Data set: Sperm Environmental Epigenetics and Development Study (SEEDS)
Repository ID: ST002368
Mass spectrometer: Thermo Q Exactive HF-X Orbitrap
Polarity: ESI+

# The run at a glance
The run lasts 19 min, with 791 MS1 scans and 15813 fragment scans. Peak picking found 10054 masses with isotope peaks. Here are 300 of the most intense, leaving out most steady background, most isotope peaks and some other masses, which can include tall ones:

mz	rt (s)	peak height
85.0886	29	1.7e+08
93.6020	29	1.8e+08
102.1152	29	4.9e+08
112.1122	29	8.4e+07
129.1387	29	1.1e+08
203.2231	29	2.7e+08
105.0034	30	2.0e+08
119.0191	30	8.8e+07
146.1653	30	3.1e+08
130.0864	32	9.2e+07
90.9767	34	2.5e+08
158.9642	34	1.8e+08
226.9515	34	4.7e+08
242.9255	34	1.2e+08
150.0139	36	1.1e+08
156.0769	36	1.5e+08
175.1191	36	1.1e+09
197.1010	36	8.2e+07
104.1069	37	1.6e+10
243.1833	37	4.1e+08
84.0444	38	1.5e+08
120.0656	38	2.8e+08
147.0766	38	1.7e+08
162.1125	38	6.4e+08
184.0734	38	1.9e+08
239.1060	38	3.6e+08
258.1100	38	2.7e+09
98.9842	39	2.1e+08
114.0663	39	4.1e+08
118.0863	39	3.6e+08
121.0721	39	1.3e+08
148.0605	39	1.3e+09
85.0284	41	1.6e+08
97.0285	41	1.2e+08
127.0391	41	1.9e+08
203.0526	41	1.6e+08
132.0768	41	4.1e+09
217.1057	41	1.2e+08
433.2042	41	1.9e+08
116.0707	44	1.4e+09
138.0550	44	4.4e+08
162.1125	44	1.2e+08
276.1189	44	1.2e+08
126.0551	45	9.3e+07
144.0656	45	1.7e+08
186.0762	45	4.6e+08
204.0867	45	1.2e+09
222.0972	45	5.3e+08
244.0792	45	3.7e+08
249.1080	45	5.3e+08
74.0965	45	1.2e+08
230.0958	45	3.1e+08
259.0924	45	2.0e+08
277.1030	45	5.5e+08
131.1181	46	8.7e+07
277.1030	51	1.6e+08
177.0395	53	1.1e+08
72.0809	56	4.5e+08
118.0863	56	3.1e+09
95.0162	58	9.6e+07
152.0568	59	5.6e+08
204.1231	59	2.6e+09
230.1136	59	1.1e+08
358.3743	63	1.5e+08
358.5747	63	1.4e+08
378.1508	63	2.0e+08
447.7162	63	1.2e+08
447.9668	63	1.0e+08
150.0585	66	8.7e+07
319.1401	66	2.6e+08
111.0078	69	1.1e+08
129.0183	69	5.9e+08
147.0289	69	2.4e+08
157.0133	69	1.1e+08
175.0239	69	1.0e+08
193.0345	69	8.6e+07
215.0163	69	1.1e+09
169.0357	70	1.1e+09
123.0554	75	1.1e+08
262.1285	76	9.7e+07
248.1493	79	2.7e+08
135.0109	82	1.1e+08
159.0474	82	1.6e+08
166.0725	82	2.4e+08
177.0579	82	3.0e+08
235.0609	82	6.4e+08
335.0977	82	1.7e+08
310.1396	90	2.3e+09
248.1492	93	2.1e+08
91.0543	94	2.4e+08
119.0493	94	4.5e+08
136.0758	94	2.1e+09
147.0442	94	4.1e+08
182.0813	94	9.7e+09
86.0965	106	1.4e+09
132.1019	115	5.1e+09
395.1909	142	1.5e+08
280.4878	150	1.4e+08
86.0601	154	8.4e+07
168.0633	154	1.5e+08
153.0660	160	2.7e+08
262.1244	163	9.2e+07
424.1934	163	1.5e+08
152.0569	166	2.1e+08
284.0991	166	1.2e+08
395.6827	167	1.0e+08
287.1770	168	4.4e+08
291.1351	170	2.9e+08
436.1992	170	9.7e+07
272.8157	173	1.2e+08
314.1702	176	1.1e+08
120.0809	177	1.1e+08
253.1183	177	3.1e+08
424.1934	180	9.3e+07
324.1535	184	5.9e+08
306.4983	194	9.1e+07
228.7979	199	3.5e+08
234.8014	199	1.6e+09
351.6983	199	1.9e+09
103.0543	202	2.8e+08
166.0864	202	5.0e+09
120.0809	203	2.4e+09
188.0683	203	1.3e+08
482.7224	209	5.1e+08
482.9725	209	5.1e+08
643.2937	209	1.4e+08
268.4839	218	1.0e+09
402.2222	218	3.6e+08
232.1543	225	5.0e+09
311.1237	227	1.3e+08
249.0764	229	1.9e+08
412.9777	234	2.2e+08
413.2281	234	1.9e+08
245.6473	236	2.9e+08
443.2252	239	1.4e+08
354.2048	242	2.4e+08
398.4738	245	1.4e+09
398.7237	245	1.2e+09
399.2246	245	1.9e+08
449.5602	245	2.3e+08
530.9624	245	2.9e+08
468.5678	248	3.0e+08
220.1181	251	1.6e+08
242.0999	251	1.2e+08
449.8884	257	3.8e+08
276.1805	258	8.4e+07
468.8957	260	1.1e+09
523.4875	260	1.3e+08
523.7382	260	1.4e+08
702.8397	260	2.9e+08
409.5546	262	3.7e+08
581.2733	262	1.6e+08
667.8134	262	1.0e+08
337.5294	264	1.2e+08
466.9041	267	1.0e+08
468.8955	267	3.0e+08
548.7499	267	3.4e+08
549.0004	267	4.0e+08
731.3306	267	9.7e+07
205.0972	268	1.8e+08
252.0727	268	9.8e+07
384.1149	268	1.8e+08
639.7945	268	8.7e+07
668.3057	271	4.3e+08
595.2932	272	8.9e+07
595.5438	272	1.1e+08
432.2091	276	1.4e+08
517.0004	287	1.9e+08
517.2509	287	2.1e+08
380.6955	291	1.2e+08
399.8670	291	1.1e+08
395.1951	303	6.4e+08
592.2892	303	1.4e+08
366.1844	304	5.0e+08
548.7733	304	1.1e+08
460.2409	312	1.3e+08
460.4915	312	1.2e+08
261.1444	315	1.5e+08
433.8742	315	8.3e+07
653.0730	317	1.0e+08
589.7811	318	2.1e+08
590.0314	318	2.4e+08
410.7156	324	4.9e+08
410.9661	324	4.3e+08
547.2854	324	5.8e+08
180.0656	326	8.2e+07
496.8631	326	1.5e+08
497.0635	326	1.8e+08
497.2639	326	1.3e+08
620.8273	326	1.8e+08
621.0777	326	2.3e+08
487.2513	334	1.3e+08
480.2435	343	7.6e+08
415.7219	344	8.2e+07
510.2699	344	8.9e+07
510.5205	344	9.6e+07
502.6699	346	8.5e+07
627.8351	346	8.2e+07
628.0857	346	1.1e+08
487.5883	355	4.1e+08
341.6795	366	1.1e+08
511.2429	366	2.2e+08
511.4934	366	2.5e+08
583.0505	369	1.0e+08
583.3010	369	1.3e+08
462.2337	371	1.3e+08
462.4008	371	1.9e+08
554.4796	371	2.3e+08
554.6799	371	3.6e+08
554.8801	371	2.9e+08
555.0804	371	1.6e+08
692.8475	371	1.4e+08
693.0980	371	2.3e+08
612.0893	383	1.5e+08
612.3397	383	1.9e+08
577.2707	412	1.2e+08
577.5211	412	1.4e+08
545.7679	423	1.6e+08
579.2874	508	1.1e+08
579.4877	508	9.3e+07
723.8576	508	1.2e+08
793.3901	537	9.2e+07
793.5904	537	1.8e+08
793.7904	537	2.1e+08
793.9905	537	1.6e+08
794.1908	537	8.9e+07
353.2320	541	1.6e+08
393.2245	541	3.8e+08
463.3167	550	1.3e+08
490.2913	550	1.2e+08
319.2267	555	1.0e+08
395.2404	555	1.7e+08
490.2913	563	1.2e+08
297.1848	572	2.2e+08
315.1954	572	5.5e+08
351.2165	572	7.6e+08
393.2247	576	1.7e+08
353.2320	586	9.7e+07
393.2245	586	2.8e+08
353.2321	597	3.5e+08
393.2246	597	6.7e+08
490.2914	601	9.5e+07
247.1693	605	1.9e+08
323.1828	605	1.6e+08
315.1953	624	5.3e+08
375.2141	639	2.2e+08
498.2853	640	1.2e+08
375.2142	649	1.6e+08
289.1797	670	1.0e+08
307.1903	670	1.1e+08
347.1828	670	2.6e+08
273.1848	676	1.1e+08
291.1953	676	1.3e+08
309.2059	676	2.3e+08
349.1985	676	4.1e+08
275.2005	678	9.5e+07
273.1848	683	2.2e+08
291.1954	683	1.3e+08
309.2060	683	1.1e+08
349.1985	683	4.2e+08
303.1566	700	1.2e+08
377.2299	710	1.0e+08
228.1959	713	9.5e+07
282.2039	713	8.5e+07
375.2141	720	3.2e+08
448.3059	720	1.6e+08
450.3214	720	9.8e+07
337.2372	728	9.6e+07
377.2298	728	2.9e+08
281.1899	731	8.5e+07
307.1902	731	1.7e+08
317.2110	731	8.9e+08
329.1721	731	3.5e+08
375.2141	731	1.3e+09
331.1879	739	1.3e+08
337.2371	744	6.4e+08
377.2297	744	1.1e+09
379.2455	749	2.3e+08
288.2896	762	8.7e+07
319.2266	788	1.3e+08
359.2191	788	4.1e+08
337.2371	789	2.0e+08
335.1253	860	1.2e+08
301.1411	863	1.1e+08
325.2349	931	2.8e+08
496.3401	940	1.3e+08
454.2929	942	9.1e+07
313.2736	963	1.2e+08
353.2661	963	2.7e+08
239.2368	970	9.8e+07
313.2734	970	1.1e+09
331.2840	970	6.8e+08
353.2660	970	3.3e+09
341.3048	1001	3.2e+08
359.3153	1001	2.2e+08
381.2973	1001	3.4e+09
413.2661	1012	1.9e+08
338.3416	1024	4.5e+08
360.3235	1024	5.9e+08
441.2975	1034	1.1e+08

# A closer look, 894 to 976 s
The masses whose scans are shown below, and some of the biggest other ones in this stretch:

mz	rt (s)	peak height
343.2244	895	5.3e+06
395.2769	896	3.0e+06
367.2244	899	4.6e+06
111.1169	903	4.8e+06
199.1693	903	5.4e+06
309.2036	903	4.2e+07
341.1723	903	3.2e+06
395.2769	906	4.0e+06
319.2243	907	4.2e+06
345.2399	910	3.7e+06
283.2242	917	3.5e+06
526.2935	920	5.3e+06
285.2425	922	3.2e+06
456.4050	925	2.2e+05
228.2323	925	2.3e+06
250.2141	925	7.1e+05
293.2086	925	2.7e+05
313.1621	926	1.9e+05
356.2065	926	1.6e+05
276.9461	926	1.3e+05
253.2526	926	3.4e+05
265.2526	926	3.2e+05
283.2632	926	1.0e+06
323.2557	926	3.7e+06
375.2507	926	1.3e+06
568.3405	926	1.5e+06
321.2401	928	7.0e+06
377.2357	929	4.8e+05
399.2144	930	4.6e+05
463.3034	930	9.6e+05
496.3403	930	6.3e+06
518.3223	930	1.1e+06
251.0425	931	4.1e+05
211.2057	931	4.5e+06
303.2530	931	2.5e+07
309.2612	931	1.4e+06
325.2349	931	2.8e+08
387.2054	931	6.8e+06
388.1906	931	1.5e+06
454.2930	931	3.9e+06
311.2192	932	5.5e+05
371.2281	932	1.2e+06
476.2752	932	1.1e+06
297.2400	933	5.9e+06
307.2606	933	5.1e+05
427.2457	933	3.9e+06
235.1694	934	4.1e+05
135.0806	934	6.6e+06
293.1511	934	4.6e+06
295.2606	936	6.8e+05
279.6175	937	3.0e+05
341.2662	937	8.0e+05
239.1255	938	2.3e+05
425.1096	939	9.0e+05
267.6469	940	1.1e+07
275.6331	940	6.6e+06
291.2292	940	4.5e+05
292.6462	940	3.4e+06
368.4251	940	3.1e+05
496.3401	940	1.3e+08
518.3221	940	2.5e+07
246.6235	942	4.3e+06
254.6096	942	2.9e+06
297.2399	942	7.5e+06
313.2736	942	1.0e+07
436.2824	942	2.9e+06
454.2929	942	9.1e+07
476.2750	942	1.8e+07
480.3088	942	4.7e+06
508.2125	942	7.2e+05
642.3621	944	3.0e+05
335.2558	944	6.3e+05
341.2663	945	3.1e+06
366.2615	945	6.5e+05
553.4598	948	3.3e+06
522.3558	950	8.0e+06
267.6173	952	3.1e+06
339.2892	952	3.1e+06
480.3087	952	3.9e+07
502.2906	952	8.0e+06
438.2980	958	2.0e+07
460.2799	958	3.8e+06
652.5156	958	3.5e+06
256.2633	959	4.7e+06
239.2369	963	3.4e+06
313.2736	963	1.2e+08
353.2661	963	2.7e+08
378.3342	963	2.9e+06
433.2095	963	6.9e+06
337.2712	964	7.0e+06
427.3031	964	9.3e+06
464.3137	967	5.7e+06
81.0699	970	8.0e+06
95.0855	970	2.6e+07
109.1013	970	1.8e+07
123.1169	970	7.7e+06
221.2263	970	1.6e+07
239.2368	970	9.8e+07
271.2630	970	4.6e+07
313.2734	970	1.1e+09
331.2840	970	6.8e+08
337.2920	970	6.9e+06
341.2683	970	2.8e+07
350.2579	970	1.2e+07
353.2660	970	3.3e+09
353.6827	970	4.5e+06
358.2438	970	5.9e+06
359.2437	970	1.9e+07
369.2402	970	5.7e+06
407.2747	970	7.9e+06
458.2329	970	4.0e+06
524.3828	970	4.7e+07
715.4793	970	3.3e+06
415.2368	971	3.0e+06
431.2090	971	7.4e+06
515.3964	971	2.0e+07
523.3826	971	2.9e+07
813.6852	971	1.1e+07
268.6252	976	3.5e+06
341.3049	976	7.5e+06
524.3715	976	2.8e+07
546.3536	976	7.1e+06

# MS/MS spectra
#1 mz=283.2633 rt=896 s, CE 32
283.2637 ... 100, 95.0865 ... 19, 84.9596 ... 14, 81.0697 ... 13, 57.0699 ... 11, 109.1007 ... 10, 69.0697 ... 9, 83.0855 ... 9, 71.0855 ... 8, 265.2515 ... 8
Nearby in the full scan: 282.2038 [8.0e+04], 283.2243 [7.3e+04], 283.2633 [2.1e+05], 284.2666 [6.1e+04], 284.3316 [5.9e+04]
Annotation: Composition C18H35O2+; not identified further. Class: Fatty Acyls.
Peak assignments:
m/z 57.0699 C4H9+
m/z 69.0697 C5H9+
m/z 71.0855 C5H11+
m/z 81.0697 C6H9+
m/z 83.0855 C6H11+
m/z 95.0865 C7H11+
m/z 109.1007 C8H13+
m/z 283.2637 C18H35O2+ (precursor)

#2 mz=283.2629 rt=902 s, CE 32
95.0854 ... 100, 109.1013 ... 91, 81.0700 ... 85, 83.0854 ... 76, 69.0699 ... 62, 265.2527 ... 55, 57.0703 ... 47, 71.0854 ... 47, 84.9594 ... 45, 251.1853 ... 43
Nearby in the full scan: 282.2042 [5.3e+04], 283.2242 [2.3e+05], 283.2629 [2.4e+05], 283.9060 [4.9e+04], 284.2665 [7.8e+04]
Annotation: Precursor loses H2O to 265.2527. Ranked ion formulas (unconfirmed): C18H35O2+ 0.94. If right, neutral C18H34O2, [M+H]+. Under C18H35O2+: assigned ions: 265.2527 C18H33O+, 109.1013 C8H13+, 95.0854 C7H11+, 83.0854 C6H11+, 81.0700 C6H9+, 71.0854 C5H11+, 69.0699 C5H9+, 57.0703 C4H9+. The spectrum may be mixed.

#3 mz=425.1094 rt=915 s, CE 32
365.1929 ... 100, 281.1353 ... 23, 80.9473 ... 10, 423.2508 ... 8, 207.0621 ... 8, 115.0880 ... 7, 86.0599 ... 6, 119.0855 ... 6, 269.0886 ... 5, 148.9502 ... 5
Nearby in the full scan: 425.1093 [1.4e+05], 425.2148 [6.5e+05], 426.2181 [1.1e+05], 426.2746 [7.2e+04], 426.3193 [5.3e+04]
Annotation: Fragments with one fitting formula: 119.0855 C9H11+, 86.0599 C4H8NO+. The spectrum may be mixed.

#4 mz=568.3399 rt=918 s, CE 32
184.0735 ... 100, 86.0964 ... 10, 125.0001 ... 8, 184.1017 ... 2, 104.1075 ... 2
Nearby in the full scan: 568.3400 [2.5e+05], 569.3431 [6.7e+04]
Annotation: Lipid: LPC 22:6 (C30H50NO7P, [M+H]+).
Peak assignments:
m/z 86.0964 C5H12N+
m/z 125.0001 C2H6O4P+
m/z 184.0735 C5H15NO4P+

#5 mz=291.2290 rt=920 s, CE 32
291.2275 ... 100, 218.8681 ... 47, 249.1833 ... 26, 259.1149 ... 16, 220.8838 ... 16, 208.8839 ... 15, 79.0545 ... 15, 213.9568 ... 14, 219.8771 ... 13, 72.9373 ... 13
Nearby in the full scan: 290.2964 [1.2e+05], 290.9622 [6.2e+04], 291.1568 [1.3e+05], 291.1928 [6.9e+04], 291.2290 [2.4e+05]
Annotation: Precursor loses C3H6 to 249.1833. Fragments with one fitting formula: 79.0545 C6H7+. The spectrum may be mixed.

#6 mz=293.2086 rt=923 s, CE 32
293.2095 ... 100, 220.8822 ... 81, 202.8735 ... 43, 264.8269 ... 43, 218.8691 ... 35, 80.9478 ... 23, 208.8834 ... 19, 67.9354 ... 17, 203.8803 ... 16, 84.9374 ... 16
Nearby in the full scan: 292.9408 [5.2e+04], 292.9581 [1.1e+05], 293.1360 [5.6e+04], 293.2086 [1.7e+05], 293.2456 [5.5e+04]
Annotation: Reads as inorganic or metal-containing ion. The spectrum may be mixed.

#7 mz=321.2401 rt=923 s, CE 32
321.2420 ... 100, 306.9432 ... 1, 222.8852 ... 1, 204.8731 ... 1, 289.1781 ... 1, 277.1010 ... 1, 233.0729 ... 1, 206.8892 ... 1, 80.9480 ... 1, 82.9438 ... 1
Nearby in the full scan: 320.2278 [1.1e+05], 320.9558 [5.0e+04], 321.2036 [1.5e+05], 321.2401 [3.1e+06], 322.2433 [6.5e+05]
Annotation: Composition C18H34NaO3+; not identified further. This ion alone may not settle the call.

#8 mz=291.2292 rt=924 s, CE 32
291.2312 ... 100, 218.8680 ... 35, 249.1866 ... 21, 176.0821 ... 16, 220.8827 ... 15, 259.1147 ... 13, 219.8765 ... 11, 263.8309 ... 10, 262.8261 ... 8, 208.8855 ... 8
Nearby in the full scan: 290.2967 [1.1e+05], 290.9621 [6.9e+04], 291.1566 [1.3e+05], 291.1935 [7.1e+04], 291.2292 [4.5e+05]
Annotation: Ion formula probably C17H32NaO2+. This ion alone may not settle the call.

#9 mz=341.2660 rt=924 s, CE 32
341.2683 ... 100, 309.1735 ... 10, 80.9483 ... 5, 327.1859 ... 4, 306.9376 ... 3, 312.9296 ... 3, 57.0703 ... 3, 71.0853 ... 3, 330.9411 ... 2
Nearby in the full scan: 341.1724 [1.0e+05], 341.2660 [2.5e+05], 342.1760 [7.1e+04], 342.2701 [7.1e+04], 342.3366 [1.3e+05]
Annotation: Fragments with one fitting formula: 71.0853 C5H11+, 57.0703 C4H9+.

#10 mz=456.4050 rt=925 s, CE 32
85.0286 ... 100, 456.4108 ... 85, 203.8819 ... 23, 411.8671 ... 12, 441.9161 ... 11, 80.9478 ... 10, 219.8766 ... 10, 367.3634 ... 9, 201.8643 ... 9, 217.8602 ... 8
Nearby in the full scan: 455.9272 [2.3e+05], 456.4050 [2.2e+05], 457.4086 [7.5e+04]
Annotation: Fragments with one fitting formula: 85.0286 C4H5O2+. Ranked ion formulas (unconfirmed): C27H54NO4+ 0.24. The spectrum may be mixed.

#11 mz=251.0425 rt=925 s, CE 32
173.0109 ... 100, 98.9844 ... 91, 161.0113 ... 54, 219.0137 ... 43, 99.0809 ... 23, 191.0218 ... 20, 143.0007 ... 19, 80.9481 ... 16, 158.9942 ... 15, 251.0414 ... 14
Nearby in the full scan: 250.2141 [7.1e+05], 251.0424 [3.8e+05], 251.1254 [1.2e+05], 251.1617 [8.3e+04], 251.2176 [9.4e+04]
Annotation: Reads as metal adduct ion. The spectrum may be mixed.

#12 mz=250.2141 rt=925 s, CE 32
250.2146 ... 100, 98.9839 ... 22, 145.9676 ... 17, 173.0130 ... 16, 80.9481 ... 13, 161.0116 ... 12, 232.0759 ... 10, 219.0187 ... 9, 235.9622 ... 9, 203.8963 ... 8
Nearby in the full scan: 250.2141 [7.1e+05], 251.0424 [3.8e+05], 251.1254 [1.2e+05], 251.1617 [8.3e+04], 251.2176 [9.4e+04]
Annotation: Composition C14H29NNaO+; not identified further. This ion alone may not settle the call.

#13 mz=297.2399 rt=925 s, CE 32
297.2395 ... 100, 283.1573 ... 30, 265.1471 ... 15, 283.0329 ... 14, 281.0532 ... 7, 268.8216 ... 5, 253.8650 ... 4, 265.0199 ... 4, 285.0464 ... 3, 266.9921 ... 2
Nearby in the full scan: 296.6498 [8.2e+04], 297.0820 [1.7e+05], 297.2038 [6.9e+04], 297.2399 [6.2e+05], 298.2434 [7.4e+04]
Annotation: Reads as siloxane background ion. A better scan would help confirm this.

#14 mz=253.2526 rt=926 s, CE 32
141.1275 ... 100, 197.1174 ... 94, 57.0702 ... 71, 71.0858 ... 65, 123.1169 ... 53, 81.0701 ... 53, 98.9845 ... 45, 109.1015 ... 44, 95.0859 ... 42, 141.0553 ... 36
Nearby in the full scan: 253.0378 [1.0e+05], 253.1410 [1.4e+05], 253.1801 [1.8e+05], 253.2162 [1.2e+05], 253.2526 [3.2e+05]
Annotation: Fragments with one fitting formula: 141.1275 C9H17O+, 123.1169 C9H15+, 109.1015 C8H13+, 95.0859 C7H11+, 81.0701 C6H9+, 71.0858 C5H11+, 57.0702 C4H9+. The spectrum may be mixed.

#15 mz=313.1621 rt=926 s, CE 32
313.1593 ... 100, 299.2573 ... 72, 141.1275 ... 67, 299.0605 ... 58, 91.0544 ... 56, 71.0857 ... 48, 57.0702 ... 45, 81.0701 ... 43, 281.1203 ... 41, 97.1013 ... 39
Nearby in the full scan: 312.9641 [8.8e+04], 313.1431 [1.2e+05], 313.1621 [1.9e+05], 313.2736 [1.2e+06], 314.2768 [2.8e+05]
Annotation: Fragments with one fitting formula: 141.1275 C9H17O+, 97.1013 C7H13+, 91.0544 C7H7+, 81.0701 C6H9+, 71.0857 C5H11+, 57.0702 C4H9+. Often a marker: 91.0544 (benzyl or tropylium); isomers are possible. The spectrum may be mixed.

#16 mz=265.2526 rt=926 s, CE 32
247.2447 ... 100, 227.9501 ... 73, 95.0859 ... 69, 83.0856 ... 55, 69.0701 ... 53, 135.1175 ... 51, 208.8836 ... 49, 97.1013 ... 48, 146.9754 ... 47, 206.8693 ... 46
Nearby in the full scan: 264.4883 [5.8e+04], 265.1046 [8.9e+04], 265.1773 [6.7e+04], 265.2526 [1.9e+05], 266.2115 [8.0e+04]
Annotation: Fragments with one fitting formula: 135.1175 C10H15+, 97.1013 C7H13+, 95.0859 C7H11+, 83.0856 C6H11+, 69.0701 C5H9+. The spectrum may be mixed.

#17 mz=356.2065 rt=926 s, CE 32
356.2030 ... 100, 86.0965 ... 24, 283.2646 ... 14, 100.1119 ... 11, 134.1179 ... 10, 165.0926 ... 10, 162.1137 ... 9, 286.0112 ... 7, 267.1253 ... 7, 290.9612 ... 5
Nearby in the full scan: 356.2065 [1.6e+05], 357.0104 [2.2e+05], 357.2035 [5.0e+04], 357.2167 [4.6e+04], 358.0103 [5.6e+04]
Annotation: Fragments with one fitting formula: 134.1179 C6H16NO2+, 100.1119 C6H14N+, 86.0965 C5H12N+. Often a marker: 86.0965 (leucine or isoleucine immonium); isomers are possible.

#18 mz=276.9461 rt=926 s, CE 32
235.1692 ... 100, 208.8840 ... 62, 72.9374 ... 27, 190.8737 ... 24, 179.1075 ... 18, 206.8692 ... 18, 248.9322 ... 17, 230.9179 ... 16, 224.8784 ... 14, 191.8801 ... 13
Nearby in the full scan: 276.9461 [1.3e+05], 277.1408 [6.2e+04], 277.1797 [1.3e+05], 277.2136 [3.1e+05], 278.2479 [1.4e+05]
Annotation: Reads as inorganic or metal-containing ion. The spectrum may be mixed.

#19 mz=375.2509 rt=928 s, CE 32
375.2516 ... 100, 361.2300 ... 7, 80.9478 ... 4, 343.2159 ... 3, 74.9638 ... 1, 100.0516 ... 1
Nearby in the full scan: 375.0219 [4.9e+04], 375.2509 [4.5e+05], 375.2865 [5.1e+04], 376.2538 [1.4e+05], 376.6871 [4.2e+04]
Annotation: Composition C21H36NaO4+; not identified further. This ion alone may not settle the call.

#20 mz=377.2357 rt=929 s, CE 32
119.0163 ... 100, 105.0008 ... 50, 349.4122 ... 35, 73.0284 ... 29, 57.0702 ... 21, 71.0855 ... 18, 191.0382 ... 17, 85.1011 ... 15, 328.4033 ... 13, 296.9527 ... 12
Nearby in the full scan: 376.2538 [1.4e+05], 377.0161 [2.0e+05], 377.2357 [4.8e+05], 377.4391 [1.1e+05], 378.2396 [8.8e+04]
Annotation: C19H37O5S+; most likely C19H36O5S as [M+H]+. No structure assigned.
Peak assignments:
m/z 57.0702 C4H9+
m/z 71.0855 C5H11+
m/z 73.0284 C3H5O2+
m/z 85.1011 C6H13+
m/z 105.0008 C3H5O2S+
m/z 119.0163 C4H7O2S+
m/z 191.0382 C7H11O4S+

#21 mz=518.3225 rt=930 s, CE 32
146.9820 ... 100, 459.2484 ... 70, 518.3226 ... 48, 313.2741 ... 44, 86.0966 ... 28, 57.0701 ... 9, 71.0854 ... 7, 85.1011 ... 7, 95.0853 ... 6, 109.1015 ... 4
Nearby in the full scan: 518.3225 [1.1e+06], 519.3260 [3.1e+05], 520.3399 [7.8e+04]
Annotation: Probably LPC 16:0, C24H50NO7P, as [M+Na]+.
Peak assignments:
m/z 57.0701 C4H9+
m/z 71.0854 C5H11+
m/z 85.1011 C6H13+
m/z 86.0966 C5H12N+
m/z 95.0853 C7H11+
m/z 146.9820 C2H5NaO4P+
m/z 313.2741 C19H37O3+
m/z 459.2484 C21H41NaO7P+
m/z 518.3226 C24H50NNaO7P+ (precursor)

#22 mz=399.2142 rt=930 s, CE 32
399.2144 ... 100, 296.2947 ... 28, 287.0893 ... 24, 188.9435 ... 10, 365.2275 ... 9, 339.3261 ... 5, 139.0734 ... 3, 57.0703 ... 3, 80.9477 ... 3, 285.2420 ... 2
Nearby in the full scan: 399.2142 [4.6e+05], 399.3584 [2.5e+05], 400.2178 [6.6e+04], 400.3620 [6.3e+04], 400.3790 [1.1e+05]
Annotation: Precursor loses H2S to 365.2275. Fragments with one fitting formula: 57.0703 C4H9+.

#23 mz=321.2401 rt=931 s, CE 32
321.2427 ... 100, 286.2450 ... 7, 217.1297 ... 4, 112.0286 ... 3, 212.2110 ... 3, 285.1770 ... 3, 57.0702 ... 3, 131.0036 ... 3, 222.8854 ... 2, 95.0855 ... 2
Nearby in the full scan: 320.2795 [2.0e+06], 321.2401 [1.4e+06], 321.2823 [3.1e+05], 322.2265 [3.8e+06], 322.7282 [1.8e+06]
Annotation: Fragments with one fitting formula: 95.0855 C7H11+, 57.0702 C4H9+.

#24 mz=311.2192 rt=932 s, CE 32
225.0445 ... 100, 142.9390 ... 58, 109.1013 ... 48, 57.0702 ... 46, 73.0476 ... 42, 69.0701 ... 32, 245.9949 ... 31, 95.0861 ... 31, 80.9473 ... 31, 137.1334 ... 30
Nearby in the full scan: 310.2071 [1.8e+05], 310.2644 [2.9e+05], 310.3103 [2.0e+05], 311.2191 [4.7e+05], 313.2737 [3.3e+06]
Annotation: Fragments with one fitting formula: 109.1013 C8H13+, 95.0861 C7H11+, 69.0701 C5H9+, 57.0702 C4H9+.

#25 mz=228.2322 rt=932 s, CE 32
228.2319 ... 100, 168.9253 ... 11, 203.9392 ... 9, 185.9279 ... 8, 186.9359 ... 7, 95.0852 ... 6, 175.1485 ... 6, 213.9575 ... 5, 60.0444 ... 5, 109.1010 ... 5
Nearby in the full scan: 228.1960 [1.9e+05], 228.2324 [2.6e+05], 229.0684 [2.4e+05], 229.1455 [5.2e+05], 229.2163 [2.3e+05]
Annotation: Composition C14H30NO+; not identified further. A better scan would help confirm this. The spectrum may be mixed.

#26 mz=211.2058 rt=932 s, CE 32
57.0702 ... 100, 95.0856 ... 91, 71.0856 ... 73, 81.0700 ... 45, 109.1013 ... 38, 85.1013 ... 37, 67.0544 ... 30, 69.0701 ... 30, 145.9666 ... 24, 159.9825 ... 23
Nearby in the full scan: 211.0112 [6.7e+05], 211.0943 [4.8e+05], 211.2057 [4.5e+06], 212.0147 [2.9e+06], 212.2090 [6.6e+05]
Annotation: Tentatively Myristic acid, CCCCCCCCCCCCCC(=O)O or a related isomer (C14H28O2, [M+H-H2O]+).
Peak assignments:
m/z 57.0702 C4H9+
m/z 67.0544 C5H7+
m/z 69.0701 C5H9+
m/z 71.0856 C5H11+
m/z 81.0700 C6H9+
m/z 85.1013 C6H13+
m/z 95.0856 C7H11+
m/z 109.1013 C8H13+

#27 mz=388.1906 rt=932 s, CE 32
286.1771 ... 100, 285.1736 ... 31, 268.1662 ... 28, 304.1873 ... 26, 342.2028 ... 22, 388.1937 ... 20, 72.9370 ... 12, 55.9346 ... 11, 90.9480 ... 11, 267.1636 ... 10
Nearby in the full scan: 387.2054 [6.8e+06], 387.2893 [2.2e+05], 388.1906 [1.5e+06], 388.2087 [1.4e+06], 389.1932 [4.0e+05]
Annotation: No confident match or formula. The spectrum may be mixed.

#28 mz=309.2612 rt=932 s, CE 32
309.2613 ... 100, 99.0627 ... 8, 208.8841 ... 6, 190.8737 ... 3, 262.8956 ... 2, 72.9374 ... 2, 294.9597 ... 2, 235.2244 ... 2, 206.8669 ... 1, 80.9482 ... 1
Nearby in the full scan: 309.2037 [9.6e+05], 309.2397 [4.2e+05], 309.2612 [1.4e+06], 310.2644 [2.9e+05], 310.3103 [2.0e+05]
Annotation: Not annotated. The spectrum may be mixed.

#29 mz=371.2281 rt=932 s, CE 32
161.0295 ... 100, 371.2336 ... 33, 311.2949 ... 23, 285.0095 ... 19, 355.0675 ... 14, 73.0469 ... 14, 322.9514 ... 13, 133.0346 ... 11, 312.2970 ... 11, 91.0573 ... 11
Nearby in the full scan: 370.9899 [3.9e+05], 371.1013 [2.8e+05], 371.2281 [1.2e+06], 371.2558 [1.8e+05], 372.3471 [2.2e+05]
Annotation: Ion formula probably C16H35O9+. The call may need more than this one scan.

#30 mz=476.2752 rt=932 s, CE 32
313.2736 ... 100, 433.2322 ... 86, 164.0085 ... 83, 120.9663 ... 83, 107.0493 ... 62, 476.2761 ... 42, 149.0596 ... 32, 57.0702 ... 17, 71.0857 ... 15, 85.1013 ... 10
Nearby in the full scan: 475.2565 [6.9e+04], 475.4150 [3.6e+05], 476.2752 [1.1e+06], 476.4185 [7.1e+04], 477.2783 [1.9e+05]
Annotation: C21H44NNaO7P+; most likely C21H44NO7P as [M+Na]+. No structure assigned.
Peak assignments:
m/z 57.0702 C4H9+
m/z 71.0857 C5H11+
m/z 85.1013 C6H13+
m/z 107.0493 C7H7O+
m/z 149.0596 C9H9O2+
m/z 164.0085 C2H8NNaO4P+
m/z 313.2736 C19H37O3+
m/z 433.2322 C19H39NaO7P+
m/z 476.2761 C21H44NNaO7P+ (precursor)

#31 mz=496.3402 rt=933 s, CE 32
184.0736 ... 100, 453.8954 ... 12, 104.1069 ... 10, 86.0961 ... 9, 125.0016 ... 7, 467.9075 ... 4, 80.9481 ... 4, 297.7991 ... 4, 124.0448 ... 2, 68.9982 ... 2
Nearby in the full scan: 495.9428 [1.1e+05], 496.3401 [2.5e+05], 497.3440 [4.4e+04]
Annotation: Comes out with scan 21, and the two masses fit one molecule, C24H50NO7P, as [M+Na]+ there and [M+H]+ here. Level 3: LPC 16:0 | C24H50NO7P | [M+H]+.
Peak assignments:
m/z 86.0961 C5H12N+
m/z 104.1069 C5H14NO+
m/z 184.0736 C5H15NO4P+

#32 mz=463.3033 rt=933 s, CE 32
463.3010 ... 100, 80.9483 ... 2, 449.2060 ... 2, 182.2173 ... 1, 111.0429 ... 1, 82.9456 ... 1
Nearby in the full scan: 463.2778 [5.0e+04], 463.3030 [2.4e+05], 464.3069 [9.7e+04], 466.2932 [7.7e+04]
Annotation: Composition C25H44NaO6+; not identified further. A better scan would help confirm this.

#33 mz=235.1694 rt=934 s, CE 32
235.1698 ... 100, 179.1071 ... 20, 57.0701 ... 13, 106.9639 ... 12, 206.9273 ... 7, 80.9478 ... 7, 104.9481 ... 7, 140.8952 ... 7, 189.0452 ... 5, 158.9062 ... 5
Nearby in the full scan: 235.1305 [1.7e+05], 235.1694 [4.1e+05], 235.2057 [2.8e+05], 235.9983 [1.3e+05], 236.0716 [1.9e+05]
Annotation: Composition C15H23O2+; not identified further. The spectrum may be mixed.

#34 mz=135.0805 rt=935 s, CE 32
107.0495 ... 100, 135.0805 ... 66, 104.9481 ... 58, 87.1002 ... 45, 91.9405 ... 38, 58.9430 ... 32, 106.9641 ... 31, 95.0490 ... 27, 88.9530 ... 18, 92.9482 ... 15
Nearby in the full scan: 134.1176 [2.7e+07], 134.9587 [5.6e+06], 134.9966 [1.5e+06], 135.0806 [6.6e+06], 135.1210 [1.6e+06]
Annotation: Precursor loses C2H4 to 107.0495. Fragments with one fitting formula: 107.0495 C7H7O+, 95.0490 C6H7O+. The spectrum may be mixed.

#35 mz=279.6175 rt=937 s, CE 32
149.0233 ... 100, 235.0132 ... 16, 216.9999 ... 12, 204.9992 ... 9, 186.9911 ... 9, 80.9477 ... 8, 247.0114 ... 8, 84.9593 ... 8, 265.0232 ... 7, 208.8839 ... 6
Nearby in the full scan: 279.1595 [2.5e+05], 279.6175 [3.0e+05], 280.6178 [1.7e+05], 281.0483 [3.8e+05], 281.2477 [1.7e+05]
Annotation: No confident match or formula. The spectrum may be mixed.

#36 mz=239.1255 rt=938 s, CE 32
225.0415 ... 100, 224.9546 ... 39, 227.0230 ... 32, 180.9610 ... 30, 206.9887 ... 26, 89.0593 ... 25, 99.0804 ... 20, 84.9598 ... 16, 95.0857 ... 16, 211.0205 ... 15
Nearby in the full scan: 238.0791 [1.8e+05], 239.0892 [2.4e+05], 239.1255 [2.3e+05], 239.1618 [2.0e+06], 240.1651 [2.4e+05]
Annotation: Reads as metal adduct ion. The spectrum may be mixed.

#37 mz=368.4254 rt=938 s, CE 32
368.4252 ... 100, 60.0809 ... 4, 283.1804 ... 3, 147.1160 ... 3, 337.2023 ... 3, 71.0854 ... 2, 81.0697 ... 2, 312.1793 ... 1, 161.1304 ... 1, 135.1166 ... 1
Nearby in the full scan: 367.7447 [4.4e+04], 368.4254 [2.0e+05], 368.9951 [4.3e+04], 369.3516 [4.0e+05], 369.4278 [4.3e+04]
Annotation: Ion formula probably C25H54N+. A better scan would help confirm this.

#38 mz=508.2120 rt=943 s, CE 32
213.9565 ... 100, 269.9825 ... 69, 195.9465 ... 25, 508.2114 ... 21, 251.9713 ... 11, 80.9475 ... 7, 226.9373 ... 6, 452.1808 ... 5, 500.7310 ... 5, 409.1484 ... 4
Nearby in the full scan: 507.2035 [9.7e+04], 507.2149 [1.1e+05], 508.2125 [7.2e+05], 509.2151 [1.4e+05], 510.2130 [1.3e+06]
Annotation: Ranked ion formulas (unconfirmed): C18H35N3NaO12+ 0.21.

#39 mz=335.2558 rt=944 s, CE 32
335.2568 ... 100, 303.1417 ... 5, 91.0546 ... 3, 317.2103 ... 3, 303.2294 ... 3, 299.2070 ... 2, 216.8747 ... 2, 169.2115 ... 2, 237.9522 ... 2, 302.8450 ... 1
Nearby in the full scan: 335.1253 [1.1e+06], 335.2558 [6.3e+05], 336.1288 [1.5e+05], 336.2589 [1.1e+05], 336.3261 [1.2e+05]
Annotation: Ion formula probably C19H36NaO3+. This ion alone may not settle the call. The spectrum may be mixed.

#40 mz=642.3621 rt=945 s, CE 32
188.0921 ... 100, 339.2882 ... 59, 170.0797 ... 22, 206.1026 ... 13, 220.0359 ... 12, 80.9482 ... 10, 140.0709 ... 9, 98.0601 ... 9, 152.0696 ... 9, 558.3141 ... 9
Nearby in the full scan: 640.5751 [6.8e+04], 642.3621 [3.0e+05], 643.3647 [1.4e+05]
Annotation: Fragments with one fitting formula: 140.0709 C7H10NO2+, 98.0601 C5H8NO+.

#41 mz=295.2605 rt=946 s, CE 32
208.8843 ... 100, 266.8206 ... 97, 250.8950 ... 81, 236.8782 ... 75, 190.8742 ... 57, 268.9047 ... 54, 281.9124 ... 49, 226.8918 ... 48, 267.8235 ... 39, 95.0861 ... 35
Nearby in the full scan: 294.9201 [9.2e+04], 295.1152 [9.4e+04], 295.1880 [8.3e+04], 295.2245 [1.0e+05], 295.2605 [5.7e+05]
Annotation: Reads as inorganic or metal-containing ion.

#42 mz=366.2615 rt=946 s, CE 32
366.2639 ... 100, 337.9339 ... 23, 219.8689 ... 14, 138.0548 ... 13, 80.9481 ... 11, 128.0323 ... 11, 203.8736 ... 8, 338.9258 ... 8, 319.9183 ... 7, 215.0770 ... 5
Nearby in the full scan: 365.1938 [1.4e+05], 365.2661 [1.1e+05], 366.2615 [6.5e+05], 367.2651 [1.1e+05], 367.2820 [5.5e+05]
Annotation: Composition C19H37NNaO4+; not identified further. A better scan would help confirm this.

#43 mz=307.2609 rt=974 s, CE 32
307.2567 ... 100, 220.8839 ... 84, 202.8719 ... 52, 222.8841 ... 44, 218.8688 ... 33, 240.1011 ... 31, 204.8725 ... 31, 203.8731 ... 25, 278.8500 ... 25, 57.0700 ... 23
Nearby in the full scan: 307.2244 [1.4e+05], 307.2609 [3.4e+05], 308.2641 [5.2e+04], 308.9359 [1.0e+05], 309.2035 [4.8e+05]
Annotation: Fragments with one fitting formula: 57.0700 C4H9+.

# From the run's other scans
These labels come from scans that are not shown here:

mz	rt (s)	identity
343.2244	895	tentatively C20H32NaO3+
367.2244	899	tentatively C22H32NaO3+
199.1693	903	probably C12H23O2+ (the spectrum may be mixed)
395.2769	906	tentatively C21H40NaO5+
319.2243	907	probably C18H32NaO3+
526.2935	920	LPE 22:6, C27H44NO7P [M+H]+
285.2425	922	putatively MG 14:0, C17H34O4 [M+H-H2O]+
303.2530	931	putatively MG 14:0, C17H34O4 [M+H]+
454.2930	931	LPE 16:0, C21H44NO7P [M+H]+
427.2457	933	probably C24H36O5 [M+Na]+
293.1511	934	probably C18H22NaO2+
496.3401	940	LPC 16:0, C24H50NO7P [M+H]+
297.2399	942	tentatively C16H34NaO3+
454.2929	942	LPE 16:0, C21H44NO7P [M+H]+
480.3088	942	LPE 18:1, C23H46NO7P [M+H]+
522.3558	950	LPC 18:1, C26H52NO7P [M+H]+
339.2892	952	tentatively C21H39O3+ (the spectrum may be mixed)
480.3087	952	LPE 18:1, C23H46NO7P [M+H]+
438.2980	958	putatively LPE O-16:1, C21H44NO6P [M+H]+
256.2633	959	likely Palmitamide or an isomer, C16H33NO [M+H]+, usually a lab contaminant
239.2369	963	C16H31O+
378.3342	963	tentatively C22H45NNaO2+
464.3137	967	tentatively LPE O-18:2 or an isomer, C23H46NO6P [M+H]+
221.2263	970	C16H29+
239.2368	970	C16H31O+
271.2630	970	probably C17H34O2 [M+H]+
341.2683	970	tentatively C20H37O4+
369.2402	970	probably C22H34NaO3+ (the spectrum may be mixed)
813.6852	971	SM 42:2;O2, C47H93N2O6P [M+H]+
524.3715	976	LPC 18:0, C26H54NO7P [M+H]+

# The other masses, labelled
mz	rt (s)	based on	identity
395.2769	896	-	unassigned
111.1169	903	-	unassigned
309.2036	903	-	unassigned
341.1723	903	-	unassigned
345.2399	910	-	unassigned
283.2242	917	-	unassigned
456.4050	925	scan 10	unassigned
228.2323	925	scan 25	probably C14H30NO+ (the spectrum may be mixed)
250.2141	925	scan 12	probably C14H29NNaO+
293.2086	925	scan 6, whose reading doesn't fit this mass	unassigned
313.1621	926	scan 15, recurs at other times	unassigned (perhaps background, or a peak's tail)
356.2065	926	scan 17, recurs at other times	unassigned (perhaps background, or a peak's tail)
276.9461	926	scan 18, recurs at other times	probably an inorganic or metal-containing ion (perhaps background, or a peak's tail)
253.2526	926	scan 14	unassigned
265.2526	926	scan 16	unassigned
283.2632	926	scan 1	C18H35O2+
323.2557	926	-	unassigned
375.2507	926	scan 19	probably C21H36NaO4+
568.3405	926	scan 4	LPC 22:6, C30H50NO7P [M+H]+
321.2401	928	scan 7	probably C18H34NaO3+
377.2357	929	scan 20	probably C19H36O5S [M+H]+
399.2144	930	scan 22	unassigned
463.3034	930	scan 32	probably C25H44NaO6+
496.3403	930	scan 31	LPC 16:0, C24H50NO7P [M+H]+
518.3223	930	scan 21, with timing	probably [M+Na]+ of the molecule that gives 496.3403 (LPC 16:0)
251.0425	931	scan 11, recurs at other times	probably a metal adduct ion (perhaps background, or a peak's tail)
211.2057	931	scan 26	tentatively Myristic acid or an isomer, C14H28O2 [M+H-H2O]+
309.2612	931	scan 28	unassigned
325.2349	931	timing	probably [M+Na]+ of the molecule that gives 303.2530 (putatively MG 14:0)
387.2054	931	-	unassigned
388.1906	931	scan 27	unassigned
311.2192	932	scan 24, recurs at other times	unassigned (perhaps background, or a peak's tail)
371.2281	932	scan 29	tentatively C16H35O9+
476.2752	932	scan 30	probably C21H44NO7P [M+Na]+
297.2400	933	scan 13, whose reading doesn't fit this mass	unassigned
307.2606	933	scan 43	unassigned
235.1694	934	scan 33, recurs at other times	probably C15H23O2+ (the spectrum may be mixed) (perhaps background, or a peak's tail)
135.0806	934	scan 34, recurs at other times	unassigned (perhaps background, or a peak's tail)
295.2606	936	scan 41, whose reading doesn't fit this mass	unassigned
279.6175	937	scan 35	unassigned
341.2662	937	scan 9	unassigned
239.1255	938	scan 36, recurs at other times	probably a metal adduct ion (perhaps background, or a peak's tail)
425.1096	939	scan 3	unassigned
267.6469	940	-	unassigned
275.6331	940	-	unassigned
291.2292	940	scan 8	tentatively C17H32NaO2+
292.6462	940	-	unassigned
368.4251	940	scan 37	tentatively C25H54N+
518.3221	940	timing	probably [M+Na]+ of the molecule that gives 496.3401 (LPC 16:0)
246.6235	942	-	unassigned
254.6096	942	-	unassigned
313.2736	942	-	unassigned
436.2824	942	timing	probably [M+H-H2O]+ of the molecule that gives 454.2929 (LPE 16:0)
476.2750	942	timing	probably [M+Na]+ of the molecule that gives 454.2929 (LPE 16:0)
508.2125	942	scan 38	unassigned
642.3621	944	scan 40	unassigned
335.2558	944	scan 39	tentatively C19H36NaO3+ (the spectrum may be mixed)
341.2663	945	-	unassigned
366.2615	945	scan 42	probably C19H37NNaO4+
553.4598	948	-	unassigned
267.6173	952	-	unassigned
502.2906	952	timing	probably [M+Na]+ of the molecule that gives 480.3087 (LPE 18:1)
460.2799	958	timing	probably [M+Na]+ of the molecule that gives 438.2980 (putatively LPE O-16:1)
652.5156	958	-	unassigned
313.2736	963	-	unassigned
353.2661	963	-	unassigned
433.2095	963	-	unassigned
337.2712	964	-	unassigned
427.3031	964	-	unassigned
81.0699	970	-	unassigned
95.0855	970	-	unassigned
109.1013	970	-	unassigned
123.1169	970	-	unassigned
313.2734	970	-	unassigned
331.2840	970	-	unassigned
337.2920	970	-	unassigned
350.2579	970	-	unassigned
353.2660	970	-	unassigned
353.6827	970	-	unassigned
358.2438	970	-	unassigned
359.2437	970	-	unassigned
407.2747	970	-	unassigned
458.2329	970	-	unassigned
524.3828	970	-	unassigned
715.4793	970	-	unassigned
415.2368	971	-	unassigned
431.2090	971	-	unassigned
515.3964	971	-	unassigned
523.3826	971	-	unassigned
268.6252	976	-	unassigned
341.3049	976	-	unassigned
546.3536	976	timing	probably [M+Na]+ of the molecule that gives 524.3715 (LPC 18:0)

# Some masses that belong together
- At 930 s, 2 masses probably come from one molecule, LPC 16:0 (C24H50NO7P): 496.3403 [M+H]+ and 518.3223 [M+Na]+.
- At 931 s, 2 masses probably come from one molecule, putatively MG 14:0 (C17H34O4): 303.2530 [M+H]+ and 325.2349 [M+Na]+.
- At 940 s, 2 masses probably come from one molecule, LPC 16:0 (C24H50NO7P): 496.3401 [M+H]+ and 518.3221 [M+Na]+.
- At 942 s, 3 masses probably come from one molecule, LPE 16:0 (C21H44NO7P): 454.2929 [M+H]+, 476.2750 [M+Na]+ and 436.2824 [M+H-H2O]+.
- At 952 s, 2 masses probably come from one molecule, LPE 18:1 (C23H46NO7P): 480.3087 [M+H]+ and 502.2906 [M+Na]+.
- At 958 s, 2 masses probably come from one molecule, putatively LPE O-16:1 (C21H44NO6P): 438.2980 [M+H]+ and 460.2799 [M+Na]+.
- At 976 s, 2 masses probably come from one molecule, LPC 18:0 (C26H54NO7P): 524.3715 [M+H]+ and 546.3536 [M+Na]+.